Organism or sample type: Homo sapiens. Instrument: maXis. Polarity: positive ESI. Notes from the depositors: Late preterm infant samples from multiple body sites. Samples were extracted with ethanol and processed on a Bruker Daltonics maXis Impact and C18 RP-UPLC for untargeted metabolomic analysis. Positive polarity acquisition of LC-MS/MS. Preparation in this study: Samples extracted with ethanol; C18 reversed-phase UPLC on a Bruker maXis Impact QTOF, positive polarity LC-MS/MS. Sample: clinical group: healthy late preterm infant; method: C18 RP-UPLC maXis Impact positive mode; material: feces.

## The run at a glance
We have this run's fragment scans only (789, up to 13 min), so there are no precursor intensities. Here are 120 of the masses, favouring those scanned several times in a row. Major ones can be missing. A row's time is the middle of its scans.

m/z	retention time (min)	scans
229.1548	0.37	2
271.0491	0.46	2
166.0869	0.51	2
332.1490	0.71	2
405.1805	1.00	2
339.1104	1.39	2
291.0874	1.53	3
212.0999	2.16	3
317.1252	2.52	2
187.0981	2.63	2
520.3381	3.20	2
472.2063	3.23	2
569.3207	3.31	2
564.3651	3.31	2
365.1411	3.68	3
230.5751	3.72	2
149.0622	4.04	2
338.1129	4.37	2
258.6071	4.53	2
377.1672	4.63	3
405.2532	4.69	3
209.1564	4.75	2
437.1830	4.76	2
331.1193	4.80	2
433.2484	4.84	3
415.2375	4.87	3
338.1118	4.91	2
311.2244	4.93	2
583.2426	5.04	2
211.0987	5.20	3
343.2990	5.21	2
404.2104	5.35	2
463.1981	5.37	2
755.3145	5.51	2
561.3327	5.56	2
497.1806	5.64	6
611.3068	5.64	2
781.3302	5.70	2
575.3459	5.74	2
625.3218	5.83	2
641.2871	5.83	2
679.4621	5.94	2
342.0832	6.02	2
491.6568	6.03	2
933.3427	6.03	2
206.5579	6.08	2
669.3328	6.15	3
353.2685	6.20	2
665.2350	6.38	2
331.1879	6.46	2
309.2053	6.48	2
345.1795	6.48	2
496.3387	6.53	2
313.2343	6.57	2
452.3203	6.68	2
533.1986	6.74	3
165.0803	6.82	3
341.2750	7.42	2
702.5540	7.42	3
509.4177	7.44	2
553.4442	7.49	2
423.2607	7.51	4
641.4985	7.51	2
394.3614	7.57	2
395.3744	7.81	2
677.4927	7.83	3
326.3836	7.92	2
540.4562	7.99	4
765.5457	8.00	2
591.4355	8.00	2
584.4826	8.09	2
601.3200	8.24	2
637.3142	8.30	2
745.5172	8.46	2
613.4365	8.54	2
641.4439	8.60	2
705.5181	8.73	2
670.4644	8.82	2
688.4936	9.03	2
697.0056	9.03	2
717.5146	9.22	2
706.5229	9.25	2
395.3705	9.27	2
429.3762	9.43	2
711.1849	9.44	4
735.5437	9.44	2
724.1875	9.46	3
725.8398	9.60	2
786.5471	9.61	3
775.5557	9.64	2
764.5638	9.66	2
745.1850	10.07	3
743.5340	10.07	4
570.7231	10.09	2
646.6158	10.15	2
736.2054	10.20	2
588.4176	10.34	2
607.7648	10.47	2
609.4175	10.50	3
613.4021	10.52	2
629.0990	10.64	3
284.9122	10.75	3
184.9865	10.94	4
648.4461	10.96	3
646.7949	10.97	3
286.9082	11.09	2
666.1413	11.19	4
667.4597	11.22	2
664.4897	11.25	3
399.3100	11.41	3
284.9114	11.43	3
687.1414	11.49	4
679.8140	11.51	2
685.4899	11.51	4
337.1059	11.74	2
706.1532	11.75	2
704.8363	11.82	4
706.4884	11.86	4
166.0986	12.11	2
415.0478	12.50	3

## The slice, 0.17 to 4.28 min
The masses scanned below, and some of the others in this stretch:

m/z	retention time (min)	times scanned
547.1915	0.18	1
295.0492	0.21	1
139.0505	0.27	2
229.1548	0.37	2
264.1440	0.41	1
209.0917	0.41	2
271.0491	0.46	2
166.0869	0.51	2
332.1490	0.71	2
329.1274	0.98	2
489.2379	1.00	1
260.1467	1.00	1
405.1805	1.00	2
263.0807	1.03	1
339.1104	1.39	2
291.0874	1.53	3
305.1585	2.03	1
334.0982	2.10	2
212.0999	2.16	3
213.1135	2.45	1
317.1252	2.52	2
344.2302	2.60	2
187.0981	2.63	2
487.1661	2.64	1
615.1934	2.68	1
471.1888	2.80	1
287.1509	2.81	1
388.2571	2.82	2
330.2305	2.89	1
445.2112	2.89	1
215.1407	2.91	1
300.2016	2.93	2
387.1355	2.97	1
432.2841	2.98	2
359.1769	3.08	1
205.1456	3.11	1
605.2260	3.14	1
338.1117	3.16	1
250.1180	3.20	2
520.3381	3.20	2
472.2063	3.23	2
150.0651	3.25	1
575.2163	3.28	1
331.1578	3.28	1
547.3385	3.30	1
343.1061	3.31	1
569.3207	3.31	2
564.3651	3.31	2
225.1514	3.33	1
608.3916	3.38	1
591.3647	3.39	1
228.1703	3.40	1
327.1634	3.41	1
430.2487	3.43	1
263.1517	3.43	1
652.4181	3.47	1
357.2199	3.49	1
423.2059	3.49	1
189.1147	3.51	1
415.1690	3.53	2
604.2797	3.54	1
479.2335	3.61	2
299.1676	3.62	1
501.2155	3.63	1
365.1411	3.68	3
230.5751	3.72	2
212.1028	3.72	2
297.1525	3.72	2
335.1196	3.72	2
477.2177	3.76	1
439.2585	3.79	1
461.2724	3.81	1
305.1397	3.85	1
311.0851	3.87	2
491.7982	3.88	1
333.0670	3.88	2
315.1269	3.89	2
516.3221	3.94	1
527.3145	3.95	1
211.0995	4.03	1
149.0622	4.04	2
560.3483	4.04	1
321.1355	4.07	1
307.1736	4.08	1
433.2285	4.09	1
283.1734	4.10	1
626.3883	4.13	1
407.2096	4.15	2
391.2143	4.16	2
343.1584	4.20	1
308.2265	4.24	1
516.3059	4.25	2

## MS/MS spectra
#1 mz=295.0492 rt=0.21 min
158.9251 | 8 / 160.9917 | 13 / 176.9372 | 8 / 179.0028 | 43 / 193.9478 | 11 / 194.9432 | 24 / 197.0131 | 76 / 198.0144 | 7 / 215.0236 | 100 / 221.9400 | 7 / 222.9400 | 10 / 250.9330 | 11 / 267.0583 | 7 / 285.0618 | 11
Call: Reads as metal adduct ion.

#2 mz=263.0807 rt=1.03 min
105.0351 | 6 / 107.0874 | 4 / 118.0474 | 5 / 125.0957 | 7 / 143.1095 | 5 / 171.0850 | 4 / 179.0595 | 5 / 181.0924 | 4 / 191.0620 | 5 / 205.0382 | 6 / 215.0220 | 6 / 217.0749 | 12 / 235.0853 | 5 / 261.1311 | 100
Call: Mass differences fit CH2O2 to 217.0749. Small ions: 143.1095 C8H15O2+. Formula: undetermined. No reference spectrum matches.

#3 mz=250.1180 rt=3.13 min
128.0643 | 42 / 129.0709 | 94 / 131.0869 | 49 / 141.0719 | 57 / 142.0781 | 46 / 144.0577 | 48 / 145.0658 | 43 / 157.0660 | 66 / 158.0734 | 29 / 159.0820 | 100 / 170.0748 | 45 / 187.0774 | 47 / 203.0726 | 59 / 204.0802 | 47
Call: Tentative composition C14H17O4+. What was isolated is the M+1 isotope of that ion.

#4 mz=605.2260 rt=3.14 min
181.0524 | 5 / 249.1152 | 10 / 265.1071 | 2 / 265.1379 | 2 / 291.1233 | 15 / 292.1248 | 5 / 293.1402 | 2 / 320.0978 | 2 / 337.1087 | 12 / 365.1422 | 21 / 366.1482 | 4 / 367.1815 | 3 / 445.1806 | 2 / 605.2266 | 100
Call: Tentative composition C28H38NaO13+.
Structure candidates for C28H38O13 [M+Na]+, most likely first:
- 20% Lyoniresinol 9'-glucoside, COc1cc(C2c3c(cc(OC)c(O)c3OC)CC(CO)C2COC2OC(CO)C(O)C(O)C2O)cc(OC)c1O
- 80% none of these
Peak formulas, by exact mass:
- 181.0524 = C9H9O4+
- 249.1152 = C14H17O4+
- 337.1087 = C18H18NaO5+
- 367.1815 = C19H27O7+
- 605.2266 = C28H38NaO13+ (precursor)

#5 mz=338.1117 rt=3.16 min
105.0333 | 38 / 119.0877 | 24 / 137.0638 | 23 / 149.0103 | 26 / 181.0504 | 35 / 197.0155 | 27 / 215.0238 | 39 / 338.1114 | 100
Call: Tentative composition C18H18NaO5+. What was isolated is the M+1 isotope of that ion.

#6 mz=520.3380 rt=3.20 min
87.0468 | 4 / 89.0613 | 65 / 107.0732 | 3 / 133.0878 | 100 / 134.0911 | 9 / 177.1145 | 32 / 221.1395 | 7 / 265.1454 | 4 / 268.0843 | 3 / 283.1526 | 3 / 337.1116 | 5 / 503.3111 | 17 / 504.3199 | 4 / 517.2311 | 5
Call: [M+NH4]+ of C22H46O12, probably undecaethylene glycol, OCCOCCOCCOCCOCCOCCOCCOCCOCCOCCOCCO.
Structure candidates for C22H46O12 [M+NH4]+, most likely first:
- 83% undecaethylene glycol, OCCOCCOCCOCCOCCOCCOCCOCCOCCOCCOCCO
- 17% none of these
Peak formulas, by exact mass:
- 89.0613 = C4H9O2+ (piece *CCOCCO)
- 133.0878 = C6H13O3+ (piece *CCOCCOCCO)
- 177.1145 = C8H17O4+ (piece *CCOCCOCCOCCO)
- 221.1395 = C10H21O5+ (piece *CCOCCOCCOCCOCCO)
- 503.3111 = C22H47O12+ (loss of NH3)

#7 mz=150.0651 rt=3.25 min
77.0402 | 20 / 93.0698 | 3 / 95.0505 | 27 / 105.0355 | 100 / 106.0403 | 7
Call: Formula candidates: C7H8N3O+ 0.38. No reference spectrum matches.

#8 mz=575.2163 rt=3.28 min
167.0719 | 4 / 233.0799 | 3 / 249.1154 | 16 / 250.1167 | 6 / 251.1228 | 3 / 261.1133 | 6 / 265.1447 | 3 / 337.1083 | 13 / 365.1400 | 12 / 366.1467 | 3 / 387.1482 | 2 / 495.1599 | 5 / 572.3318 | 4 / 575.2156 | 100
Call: Likely Lyoniside, COc1cc(C2c3c(cc(OC)c(O)c3OC)CC(CO)C2COC2OCC(O)C(O)C2O)cc(OC)c1O or a close isomer (C27H36O12, [M+Na]+).
Structure candidates for C27H36O12 [M+Na]+, most likely first:
- 42% Lyoniside, COc1cc(C2c3c(cc(OC)c(O)c3OC)CC(CO)C2COC2OCC(O)C(O)C2O)cc(OC)c1O
- 58% none of these
Peak formulas, by exact mass:
- 167.0719 = C9H11O3+
- 249.1154 = C14H17O4+
- 337.1083 = C18H18NaO5+
- 365.1400 = C20H22NaO5+
- 575.2156 = C27H36NaO12+ (precursor)

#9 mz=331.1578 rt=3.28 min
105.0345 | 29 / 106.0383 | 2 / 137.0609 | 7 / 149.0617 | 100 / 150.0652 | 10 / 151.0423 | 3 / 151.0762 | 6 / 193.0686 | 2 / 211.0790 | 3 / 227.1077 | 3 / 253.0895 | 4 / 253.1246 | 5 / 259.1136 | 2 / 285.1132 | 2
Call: C19H23O5+; most likely C19H22O5 as [M+H]+. No structure assigned. This scan alone may not settle the call.
Peak formulas, by exact mass:
- 105.0345 = C7H5O+
- 137.0609 = C8H9O2+
- 149.0617 = C9H9O2+
- 151.0762 = C9H11O2+
- 253.1246 = C17H17O2+ (loss of C2H6O3)

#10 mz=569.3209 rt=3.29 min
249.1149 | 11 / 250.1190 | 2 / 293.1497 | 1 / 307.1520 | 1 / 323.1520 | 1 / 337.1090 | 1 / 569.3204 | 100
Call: [M+Na]+ of C24H50O13, probably dodecaethylene glycol, OCCOCCOCCOCCOCCOCCOCCOCCOCCOCCOCCOCCO. Another ion of the same compound would help confirm this.
Peak formulas, by exact mass:
- 249.1149 = C14H17O4+
- 337.1090 = C11H22NaO10+
- 569.3204 = C24H50NaO13+ (precursor)

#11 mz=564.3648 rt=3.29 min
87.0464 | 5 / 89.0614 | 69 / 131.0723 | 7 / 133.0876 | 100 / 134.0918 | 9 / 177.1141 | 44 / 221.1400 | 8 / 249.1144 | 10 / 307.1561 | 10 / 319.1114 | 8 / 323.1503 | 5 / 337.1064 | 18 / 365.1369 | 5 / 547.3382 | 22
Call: Elutes with scan 10, and together they fit one molecule, C24H50O13, as [M+Na]+ there and [M+NH4]+ here. [M+NH4]+ of C24H50O13: dodecaethylene glycol, OCCOCCOCCOCCOCCOCCOCCOCCOCCOCCOCCOCCO.
Structure candidates for C24H50O13 [M+NH4]+, most likely first:
- 93% dodecaethylene glycol, OCCOCCOCCOCCOCCOCCOCCOCCOCCOCCOCCOCCO
- 7% none of these
Peak formulas, by exact mass:
- 87.0464 = C4H7O2+
- 89.0614 = C4H9O2+ (piece *CCOCCO)
- 131.0723 = C6H11O3+
- 133.0876 = C6H13O3+ (piece *CCOCCOCCO)
- 177.1141 = C8H17O4+ (piece *CCOCCOCCOCCO)
- 221.1400 = C10H21O5+ (piece *CCOCCOCCOCCOCCO)
- 249.1144 = C14H17O4+
- 307.1561 = C17H23O5+
- 547.3382 = C24H51O13+ (loss of NH3)

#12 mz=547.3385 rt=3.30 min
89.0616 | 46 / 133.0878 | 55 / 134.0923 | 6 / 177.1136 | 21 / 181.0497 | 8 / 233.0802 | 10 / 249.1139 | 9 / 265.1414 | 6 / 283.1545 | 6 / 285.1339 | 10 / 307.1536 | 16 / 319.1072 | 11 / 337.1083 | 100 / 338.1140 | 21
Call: Comes out with scan 10, and the two masses fit one molecule, C24H50O13, as [M+Na]+ there and [M+H]+ here. The ion is then C24H51O13+.

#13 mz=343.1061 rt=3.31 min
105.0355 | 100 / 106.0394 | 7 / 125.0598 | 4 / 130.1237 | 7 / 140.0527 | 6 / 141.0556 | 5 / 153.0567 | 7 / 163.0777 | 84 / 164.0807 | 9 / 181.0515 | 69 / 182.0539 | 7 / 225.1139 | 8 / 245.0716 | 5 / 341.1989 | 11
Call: Tentatively COc1cc(C(=O)OCC2OC(O)C(O)C(O)C2O)cc(OC)c1O or a related isomer (C15H20O10, [M+H-H2O]+).
Structure candidates for C15H20O10 [M+H-H2O]+, most likely first:
- 30% COc1cc(C(=O)OCC2OC(O)C(O)C(O)C2O)cc(OC)c1O
- 8% Benzoic acid + 1O, 2MeO, O-Hex, COc1cc(C(=O)OC2OC(CO)C(O)C(O)C2O)cc(OC)c1O
- 5% COc1cc(C(=O)OC2C(O)OC(CO)C(O)C2O)cc(OC)c1O
- 4% COc1cc(C(=O)OC2C(O)C(O)OC(CO)C2O)cc(OC)c1O (in silico)
- 53% none of these
Peak formulas, by exact mass:
- 105.0355 = C7H5O+
- 125.0598 = C7H9O2+
- 141.0556 = C7H9O3+
- 153.0567 = C8H9O3+
- 163.0777 = C10H11O2+
- 181.0515 = C9H9O4+
- 225.1139 = C12H17O4+

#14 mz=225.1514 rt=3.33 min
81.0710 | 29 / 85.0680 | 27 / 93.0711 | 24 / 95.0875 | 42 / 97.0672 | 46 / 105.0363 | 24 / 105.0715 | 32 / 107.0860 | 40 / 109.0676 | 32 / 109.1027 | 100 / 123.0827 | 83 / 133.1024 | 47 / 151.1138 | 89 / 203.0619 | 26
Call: The ion is C13H21O3+. This scan alone may not settle the call.
Peak formulas, by exact mass:
- 81.0710 = C6H9+
- 93.0711 = C7H9+
- 95.0875 = C7H11+
- 97.0672 = C6H9O+
- 105.0715 = C8H9+
- 107.0860 = C8H11+
- 109.1027 = C8H13+
- 123.0827 = C8H11O+
- 133.1024 = C10H13+ (loss of C3H8O3)
- 151.1138 = C10H15O+ (loss of C3H6O2)

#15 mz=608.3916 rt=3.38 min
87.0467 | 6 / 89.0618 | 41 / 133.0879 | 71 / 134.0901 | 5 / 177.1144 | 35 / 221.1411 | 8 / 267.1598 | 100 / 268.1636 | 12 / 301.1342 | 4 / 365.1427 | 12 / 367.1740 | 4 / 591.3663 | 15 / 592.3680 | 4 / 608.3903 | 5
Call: Tentatively HO-PEG13-OH, OCCOCCOCCOCCOCCOCCOCCOCCOCCOCCOCCOCCOCCO (C26H54O14, [M+NH4]+). Class: Organooxygen compounds.
Structure candidates for C26H54O14 [M+NH4]+, most likely first:
- 62% HO-PEG13-OH, OCCOCCOCCOCCOCCOCCOCCOCCOCCOCCOCCOCCOCCO
- 38% none of these
Peak formulas, by exact mass:
- 89.0618 = C4H9O2+
- 133.0879 = C6H13O3+
- 177.1144 = C8H17O4+
- 221.1411 = C10H21O5+
- 267.1598 = C15H23O4+
- 591.3663 = C26H55O14+ (loss of NH3)
- 608.3903 = C26H58NO14+ (precursor)

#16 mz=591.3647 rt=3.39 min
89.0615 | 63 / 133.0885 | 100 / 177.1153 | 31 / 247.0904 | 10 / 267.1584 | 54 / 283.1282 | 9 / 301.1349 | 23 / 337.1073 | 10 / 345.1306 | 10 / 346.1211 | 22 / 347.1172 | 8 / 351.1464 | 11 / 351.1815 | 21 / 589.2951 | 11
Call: Elutes with scan 15, and together they fit one molecule, C26H54O14, as [M+NH4]+ there and [M+H]+ here. [M+H]+ of C26H54O14, probably HO-PEG13-OH, OCCOCCOCCOCCOCCOCCOCCOCCOCCOCCOCCOCCOCCO. This scan alone may not settle the call.
Structure candidates for C26H54O14 [M+H]+, most likely first:
- 79% HO-PEG13-OH, OCCOCCOCCOCCOCCOCCOCCOCCOCCOCCOCCOCCOCCO
- 21% none of these
Peak formulas, by exact mass:
- 89.0615 = C4H9O2+ (piece *CCOCCO)
- 133.0885 = C6H13O3+ (piece *CCOCCOCCO)
- 177.1153 = C8H17O4+ (piece *CCOCCOCCOCCO)
- 267.1584 = C15H23O4+
- 347.1172 = C11H23O12+

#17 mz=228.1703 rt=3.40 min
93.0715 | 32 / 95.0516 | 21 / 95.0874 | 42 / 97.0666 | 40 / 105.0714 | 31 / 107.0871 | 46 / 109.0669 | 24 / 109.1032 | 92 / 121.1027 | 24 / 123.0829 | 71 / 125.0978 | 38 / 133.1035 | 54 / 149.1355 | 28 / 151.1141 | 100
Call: C13H23O3+; most likely C13H22O3 as [M+H]+. No structure assigned. What was isolated is the M+1 isotope of that ion.

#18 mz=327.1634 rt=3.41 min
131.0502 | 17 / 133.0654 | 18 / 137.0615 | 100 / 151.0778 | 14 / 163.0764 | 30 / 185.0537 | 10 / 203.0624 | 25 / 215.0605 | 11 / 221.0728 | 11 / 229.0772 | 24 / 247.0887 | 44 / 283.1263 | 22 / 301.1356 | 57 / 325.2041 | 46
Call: The ion is C20H23O4+. This scan alone may not settle the call. Some main peaks are unassigned, so the spectrum may be mixed.

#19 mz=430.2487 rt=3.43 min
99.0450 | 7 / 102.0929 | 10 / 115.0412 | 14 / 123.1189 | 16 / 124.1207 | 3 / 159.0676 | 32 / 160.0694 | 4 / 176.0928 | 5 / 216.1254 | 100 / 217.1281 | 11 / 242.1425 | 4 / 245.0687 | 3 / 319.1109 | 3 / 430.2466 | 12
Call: [M+H]+ of C21H35NO8, probably COC(=O)CCC(=O)OCCN1C(C)(C)CC(OC(=O)CCC(=O)OC)CC1(C)C.
Structure candidates for C21H35NO8 [M+H]+, most likely first:
- 77% COC(=O)CCC(=O)OCCN1C(C)(C)CC(OC(=O)CCC(=O)OC)CC1(C)C
- 23% none of these
Peak formulas, by exact mass:
- 99.0450 = C5H7O2+
- 102.0929 = C5H12NO+
- 115.0412 = C5H7O3+ (piece *C(=O)CCC(=O)OC)
- 123.1189 = C9H15+
- 159.0676 = C7H11O4+ (piece *CCOC(=O)CCC(=O)OC)
- 176.0928 = C7H14NO4+
- 216.1254 = C10H18NO4+
- 430.2466 = C21H36NO8+ (precursor)

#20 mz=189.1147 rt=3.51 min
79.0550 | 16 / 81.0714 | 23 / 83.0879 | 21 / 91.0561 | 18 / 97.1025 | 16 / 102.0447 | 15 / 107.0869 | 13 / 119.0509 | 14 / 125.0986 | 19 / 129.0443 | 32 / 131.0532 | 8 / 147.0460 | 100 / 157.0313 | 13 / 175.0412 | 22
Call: The ion is C9H17O4+. Some main peaks are unassigned, so the spectrum may be mixed.

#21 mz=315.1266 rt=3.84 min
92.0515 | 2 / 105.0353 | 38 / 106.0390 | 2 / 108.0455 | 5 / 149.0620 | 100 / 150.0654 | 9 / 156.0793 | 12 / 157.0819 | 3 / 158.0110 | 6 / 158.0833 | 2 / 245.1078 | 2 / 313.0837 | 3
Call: Likely Diethylene glycol dibenzoate, O=C(OCCOCCOC(=O)c1ccccc1)c1ccccc1 or a close isomer (C18H18O5, [M+H]+).
Structure candidates for C18H18O5 [M+H]+, most likely first:
- 47% Diethylene glycol dibenzoate, O=C(OCCOCCOC(=O)c1ccccc1)c1ccccc1
- 53% none of these
Peak formulas, by exact mass:
- 105.0353 = C7H5O+
- 149.0620 = C9H9O2+

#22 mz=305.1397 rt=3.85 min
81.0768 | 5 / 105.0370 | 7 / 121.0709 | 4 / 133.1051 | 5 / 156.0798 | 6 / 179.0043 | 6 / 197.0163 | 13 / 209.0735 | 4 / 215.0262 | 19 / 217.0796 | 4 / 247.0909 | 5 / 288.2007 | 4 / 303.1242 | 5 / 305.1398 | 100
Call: Tentative composition C15H22NaO5+. This scan alone may not settle the call.

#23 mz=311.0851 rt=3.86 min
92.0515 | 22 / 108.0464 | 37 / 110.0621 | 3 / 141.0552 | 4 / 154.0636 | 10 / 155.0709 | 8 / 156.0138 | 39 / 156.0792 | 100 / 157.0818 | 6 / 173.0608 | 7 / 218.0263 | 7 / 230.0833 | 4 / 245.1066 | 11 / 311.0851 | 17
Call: Tentatively Sulfadimethoxine, COc1cc(NS(=O)(=O)c2ccc(N)cc2)nc(OC)n1 or a related isomer (C12H14N4O4S, [M+H]+). This scan alone may not settle the call.
Structure candidates for C12H14N4O4S [M+H]+, most likely first:
- 24% Sulfadimethoxine, COc1cc(NS(=O)(=O)c2ccc(N)cc2)nc(OC)n1
- 7% Sulfadoxine, COc1ncnc(NS(=O)(=O)c2ccc(N)cc2)c1OC
- 3% sulphamoprine, COc1cc(OC)nc(NS(=O)(=O)c2ccc(N)cc2)n1
- 66% none of these
Peak formulas, by exact mass:
- 92.0515 = C6H6N+
- 108.0464 = C6H6NO+
- 155.0709 = C8H11O3+
- 156.0138 = C6H6NO2S+
- 245.1066 = C12H13N4O2+ (loss of H2O2S)
- 311.0851 = C12H15N4O4S+ (precursor)

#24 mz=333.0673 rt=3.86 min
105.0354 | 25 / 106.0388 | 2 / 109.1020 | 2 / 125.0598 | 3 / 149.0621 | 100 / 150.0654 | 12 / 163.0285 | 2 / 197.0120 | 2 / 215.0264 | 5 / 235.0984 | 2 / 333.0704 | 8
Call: Comes out with scan 23, and the two masses fit one molecule, C12H14N4O4S, as [M+H]+ there and [M+Na]+ here. Tentatively Sulfadimethoxine, COc1cc(NS(=O)(=O)c2ccc(N)cc2)nc(OC)n1 (C12H14N4O4S, [M+Na]+). Class: Benzene and substituted derivatives. Another ion of the same compound would help confirm this.
Peak formulas, by exact mass:
- 105.0354 = C7H5O+
- 149.0621 = C9H9O2+

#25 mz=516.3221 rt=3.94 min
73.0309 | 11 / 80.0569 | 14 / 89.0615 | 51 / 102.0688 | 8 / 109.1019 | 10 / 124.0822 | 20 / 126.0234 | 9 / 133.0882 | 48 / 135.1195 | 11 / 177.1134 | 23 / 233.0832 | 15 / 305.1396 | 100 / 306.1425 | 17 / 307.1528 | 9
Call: Tentative composition C26H46NO9+. This scan alone may not settle the call.

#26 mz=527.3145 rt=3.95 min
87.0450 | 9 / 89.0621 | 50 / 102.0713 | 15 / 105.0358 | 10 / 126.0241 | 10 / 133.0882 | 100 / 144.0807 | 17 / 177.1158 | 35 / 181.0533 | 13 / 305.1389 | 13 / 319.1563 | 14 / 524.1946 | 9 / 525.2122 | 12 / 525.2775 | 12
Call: Small ions: 89.0621 C4H9O2+, 87.0450 C4H7O2+. Formula: undetermined. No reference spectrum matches.

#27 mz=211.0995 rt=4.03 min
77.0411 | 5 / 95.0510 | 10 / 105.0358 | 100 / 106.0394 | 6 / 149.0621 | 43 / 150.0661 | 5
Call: Tentative composition C11H15O4+. This scan alone may not settle the call.
Structure candidates for C11H14O4 [M+H]+, most likely first:
- 47% 2-(2-Hydroxyethoxy)ethyl benzoate, O=C(OCCOCCO)c1ccccc1
- 53% none of these
Peak formulas, by exact mass:
- 95.0510 = C6H7O+
- 105.0358 = C7H5O+
- 149.0621 = C9H9O2+ (loss of C2H6O2)

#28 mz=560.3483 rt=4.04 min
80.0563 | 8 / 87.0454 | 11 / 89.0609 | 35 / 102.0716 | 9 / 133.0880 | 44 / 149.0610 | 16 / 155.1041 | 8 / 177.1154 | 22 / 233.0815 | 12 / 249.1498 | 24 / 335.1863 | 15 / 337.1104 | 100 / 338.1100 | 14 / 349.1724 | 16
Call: Small ions: 89.0609 C4H9O2+, 87.0454 C4H7O2+. Formula: undetermined. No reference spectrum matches.

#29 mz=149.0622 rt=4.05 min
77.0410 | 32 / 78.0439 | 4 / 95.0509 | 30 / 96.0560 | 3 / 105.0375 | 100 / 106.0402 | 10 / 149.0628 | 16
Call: Formula candidates: C6H13O2S+ 0.56. If C6H13O2S+: peaks explained: 105.0375 C4H9OS+, 95.0509 C6H7O+. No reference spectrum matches.

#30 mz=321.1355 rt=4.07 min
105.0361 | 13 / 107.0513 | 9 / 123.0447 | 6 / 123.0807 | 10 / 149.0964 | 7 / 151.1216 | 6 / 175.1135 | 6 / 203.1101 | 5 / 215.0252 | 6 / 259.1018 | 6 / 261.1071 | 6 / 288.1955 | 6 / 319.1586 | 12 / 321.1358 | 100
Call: Tentative composition C17H21O6+. This scan alone may not settle the call.
Peak formulas, by exact mass:
- 105.0361 = C7H5O+
- 107.0513 = C7H7O+
- 123.0447 = C7H7O2+
- 123.0807 = C8H11O+
- 149.0964 = C10H13O+
- 175.1135 = C12H15O+
- 203.1101 = C13H15O2+
- 321.1358 = C17H21O6+ (precursor)

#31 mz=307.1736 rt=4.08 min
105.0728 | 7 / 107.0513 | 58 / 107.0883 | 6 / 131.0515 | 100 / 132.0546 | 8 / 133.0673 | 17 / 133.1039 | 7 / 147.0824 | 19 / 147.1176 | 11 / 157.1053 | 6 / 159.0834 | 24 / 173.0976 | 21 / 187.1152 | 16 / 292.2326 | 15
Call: Tentative composition C14H27O7+. Possibly formed in the source.
Peak formulas, by exact mass:
- 107.0513 = C7H7O+
- 131.0515 = C9H7O+
- 133.0673 = C9H9O+
- 133.1039 = C10H13+
- 147.0824 = C10H11O+
- 147.1176 = C11H15+
- 159.0834 = C11H11O+
- 173.0976 = C12H13O+
- 187.1152 = C13H15O+

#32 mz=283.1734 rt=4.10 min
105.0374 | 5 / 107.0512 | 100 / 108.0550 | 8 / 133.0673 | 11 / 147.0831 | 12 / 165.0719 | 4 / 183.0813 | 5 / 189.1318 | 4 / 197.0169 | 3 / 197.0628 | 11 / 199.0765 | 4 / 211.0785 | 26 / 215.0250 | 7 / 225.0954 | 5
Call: Formula candidates: C16H27O2S+ 0.37. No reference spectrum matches.

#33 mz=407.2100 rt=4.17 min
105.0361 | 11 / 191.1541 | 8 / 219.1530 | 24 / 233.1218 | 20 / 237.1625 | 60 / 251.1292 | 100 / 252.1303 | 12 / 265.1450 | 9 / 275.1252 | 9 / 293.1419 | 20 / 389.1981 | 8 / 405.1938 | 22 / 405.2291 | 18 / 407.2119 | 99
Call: Tentative composition C22H31O7+. This scan alone may not settle the call.

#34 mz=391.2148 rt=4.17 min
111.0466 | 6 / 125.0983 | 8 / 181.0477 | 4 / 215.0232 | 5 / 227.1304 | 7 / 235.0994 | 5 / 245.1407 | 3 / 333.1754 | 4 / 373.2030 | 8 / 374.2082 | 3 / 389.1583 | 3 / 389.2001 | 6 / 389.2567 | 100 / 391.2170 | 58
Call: Tentative composition C22H31O6+. This scan alone may not settle the call. Some main peaks are unassigned, so the spectrum may be mixed.

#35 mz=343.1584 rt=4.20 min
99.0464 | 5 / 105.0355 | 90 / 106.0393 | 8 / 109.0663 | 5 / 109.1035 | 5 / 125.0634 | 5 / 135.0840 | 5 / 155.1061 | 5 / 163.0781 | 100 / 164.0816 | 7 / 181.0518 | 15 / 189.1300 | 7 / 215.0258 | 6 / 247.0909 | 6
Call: Tentatively Di(propylene glycol) dibenzoate, CC(COCC(C)OC(=O)c1ccccc1)OC(=O)c1ccccc1 or a related isomer (C20H22O5, [M+H]+). This scan alone may not settle the call.
Structure candidates for C20H22O5 [M+H]+, most likely first:
- 35% Di(propylene glycol) dibenzoate, CC(COCC(C)OC(=O)c1ccccc1)OC(=O)c1ccccc1
- 20% 2-(2-benzoyloxypropoxy)propyl benzoate, CC(COC(=O)c1ccccc1)OCC(C)OC(=O)c1ccccc1
- 11% 3-(3-benzoyloxypropoxy)propyl benzoate, O=C(OCCCOCCCOC(=O)c1ccccc1)c1ccccc1
- 3% 3-(2-benzoyloxypropoxy)propyl benzoate, CC(COCCCOC(=O)c1ccccc1)OC(=O)c1ccccc1
- 31% none of these
Peak formulas, by exact mass:
- 99.0464 = C5H7O2+
- 105.0355 = C7H5O+
- 109.0663 = C7H9O+
- 109.1035 = C8H13+
- 155.1061 = C9H15O2+
- 163.0781 = C10H11O2+
- 181.0518 = C9H9O4+
- 189.1300 = C13H17O+

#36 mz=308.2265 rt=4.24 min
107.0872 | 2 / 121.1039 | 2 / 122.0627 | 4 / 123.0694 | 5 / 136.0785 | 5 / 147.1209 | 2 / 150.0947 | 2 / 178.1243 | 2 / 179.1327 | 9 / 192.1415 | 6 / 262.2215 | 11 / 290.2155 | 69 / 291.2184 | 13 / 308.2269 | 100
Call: Tentative composition C15H34NO3S+.
Peak formulas, by exact mass:
- 192.1415 = C9H22NOS+
- 262.2215 = C14H32NOS+ (loss of CH2O2)
- 290.2155 = C15H32NO2S+ (loss of H2O)
- 308.2269 = C15H34NO3S+ (precursor)

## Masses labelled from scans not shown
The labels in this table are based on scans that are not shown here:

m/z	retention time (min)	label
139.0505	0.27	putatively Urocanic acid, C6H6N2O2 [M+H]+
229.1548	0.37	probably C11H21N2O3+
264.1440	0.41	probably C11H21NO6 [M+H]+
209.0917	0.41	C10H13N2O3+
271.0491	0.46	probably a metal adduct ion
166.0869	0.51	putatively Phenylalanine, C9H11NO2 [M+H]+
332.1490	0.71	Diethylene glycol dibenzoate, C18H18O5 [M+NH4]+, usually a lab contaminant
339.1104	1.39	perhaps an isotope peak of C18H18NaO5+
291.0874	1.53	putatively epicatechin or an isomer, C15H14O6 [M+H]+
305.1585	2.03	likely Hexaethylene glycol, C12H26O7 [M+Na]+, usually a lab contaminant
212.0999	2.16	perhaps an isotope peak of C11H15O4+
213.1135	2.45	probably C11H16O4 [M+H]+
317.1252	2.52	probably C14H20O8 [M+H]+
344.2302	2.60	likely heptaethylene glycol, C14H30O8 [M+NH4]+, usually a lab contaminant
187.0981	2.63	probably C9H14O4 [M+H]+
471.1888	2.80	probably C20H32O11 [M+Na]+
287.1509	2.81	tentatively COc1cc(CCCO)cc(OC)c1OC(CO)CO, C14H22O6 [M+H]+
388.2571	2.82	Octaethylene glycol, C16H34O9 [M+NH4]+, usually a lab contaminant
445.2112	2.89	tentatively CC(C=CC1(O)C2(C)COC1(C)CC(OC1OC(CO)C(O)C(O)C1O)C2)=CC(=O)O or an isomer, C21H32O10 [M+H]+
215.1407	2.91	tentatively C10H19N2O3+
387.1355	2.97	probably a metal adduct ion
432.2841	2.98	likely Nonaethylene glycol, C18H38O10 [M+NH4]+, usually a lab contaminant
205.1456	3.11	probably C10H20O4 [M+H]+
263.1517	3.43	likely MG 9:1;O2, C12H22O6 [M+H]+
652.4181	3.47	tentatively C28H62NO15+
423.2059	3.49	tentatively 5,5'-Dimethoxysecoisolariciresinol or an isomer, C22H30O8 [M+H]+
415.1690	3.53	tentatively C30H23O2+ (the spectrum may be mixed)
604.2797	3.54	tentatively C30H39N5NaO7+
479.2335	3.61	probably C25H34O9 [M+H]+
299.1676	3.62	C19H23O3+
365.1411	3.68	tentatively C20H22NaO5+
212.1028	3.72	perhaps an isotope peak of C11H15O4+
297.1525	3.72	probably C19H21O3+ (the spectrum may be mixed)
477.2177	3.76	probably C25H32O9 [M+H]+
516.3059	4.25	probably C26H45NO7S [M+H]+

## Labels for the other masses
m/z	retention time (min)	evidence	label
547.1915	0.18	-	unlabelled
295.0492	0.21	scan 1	probably a metal adduct ion
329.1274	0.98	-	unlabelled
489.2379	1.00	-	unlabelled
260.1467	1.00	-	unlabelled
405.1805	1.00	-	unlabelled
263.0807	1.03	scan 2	unlabelled
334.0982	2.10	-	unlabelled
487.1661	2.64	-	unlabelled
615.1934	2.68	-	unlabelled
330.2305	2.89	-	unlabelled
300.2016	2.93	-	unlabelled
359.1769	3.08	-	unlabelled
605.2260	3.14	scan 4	tentatively C28H38NaO13+
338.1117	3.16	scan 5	perhaps an isotope peak of C18H18NaO5+
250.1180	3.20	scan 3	perhaps an isotope peak of C14H17O4+
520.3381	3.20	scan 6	likely undecaethylene glycol, C22H46O12 [M+NH4]+, usually a lab contaminant
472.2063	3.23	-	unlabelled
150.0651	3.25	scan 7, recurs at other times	unlabelled (perhaps background, or a peak's tail)
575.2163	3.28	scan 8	likely Lyoniside or an isomer, C27H36O12 [M+Na]+
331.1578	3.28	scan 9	probably C19H22O5 [M+H]+
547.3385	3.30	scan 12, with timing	probably [M+H]+ of the molecule that gives 564.3651 (dodecaethylene glycol), usually a lab contaminant
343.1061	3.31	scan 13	tentatively COc1cc(C(=O)OCC2OC(O)C(O)C(O)C2O)cc(OC)c1O or an isomer, C15H20O10 [M+H-H2O]+
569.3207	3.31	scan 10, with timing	probably [M+Na]+ of the molecule that gives 564.3651 (dodecaethylene glycol), usually a lab contaminant
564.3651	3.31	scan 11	dodecaethylene glycol, C24H50O13 [M+NH4]+, usually a lab contaminant
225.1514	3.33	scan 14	probably C13H21O3+
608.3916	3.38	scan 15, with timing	probably [M+NH4]+ of the molecule that gives 591.3647 (likely HO-PEG13-OH), usually a lab contaminant
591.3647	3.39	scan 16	likely HO-PEG13-OH, C26H54O14 [M+H]+, usually a lab contaminant
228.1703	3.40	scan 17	perhaps an isotope peak of C13H23O3+
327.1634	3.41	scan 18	probably C20H23O4+ (the spectrum may be mixed)
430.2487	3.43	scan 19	likely COC(=O)CCC(=O)OCCN1C(C)(C)CC(OC(=O)CCC(=O)OC)CC1(C)C, C21H35NO8 [M+H]+, usually a lab contaminant
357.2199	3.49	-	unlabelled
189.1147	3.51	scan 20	probably C9H17O4+ (the spectrum may be mixed)
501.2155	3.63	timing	probably [M+Na]+ of the molecule that gives 479.2335 (C25H34O9)
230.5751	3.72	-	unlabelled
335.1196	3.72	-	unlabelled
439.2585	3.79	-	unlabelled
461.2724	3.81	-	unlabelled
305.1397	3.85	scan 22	tentatively C15H22NaO5+
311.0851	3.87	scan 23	tentatively Sulfadimethoxine or an isomer, C12H14N4O4S [M+H]+, often an added standard
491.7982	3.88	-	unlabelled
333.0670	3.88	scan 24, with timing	probably [M+Na]+ of the molecule that gives 311.0851 (tentatively Sulfadimethoxine or an isomer), often an added standard
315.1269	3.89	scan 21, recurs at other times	likely Diethylene glycol dibenzoate or an isomer, C18H18O5 [M+H]+, usually a lab contaminant (perhaps background, or a peak's tail)
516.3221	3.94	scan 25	tentatively C26H46NO9+
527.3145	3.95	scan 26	unlabelled
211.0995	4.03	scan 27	tentatively C11H15O4+
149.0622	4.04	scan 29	unlabelled
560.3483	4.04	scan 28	unlabelled
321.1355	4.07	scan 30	tentatively C17H21O6+
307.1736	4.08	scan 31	tentatively C14H27O7+
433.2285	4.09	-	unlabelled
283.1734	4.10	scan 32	unlabelled
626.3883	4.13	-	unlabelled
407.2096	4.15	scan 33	tentatively C22H31O7+
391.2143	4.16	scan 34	tentatively C22H31O6+ (the spectrum may be mixed)
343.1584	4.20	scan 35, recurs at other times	tentatively Di(propylene glycol) dibenzoate or an isomer, C20H22O5 [M+H]+, usually a lab contaminant (perhaps background, or a peak's tail)
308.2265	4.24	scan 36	tentatively C15H34NO3S+

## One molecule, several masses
- At 3.31 min, 3 masses probably come from one molecule, dodecaethylene glycol (C24H50O13), usually a lab contaminant: 564.3651 [M+NH4]+, 547.3385 [M+H]+ and 569.3207 [M+Na]+.
- At 3.39 min, 2 masses probably come from one molecule, likely HO-PEG13-OH (C26H54O14), usually a lab contaminant: 591.3647 [M+H]+ and 608.3916 [M+NH4]+.
- At 3.61 min, 2 masses probably come from one molecule, C25H34O9: 479.2335 [M+H]+ and 501.2155 [M+Na]+.
- At 3.87 min, 2 masses probably come from one molecule, tentatively Sulfadimethoxine or an isomer (C12H14N4O4S), often an added standard: 311.0851 [M+H]+ and 333.0670 [M+Na]+.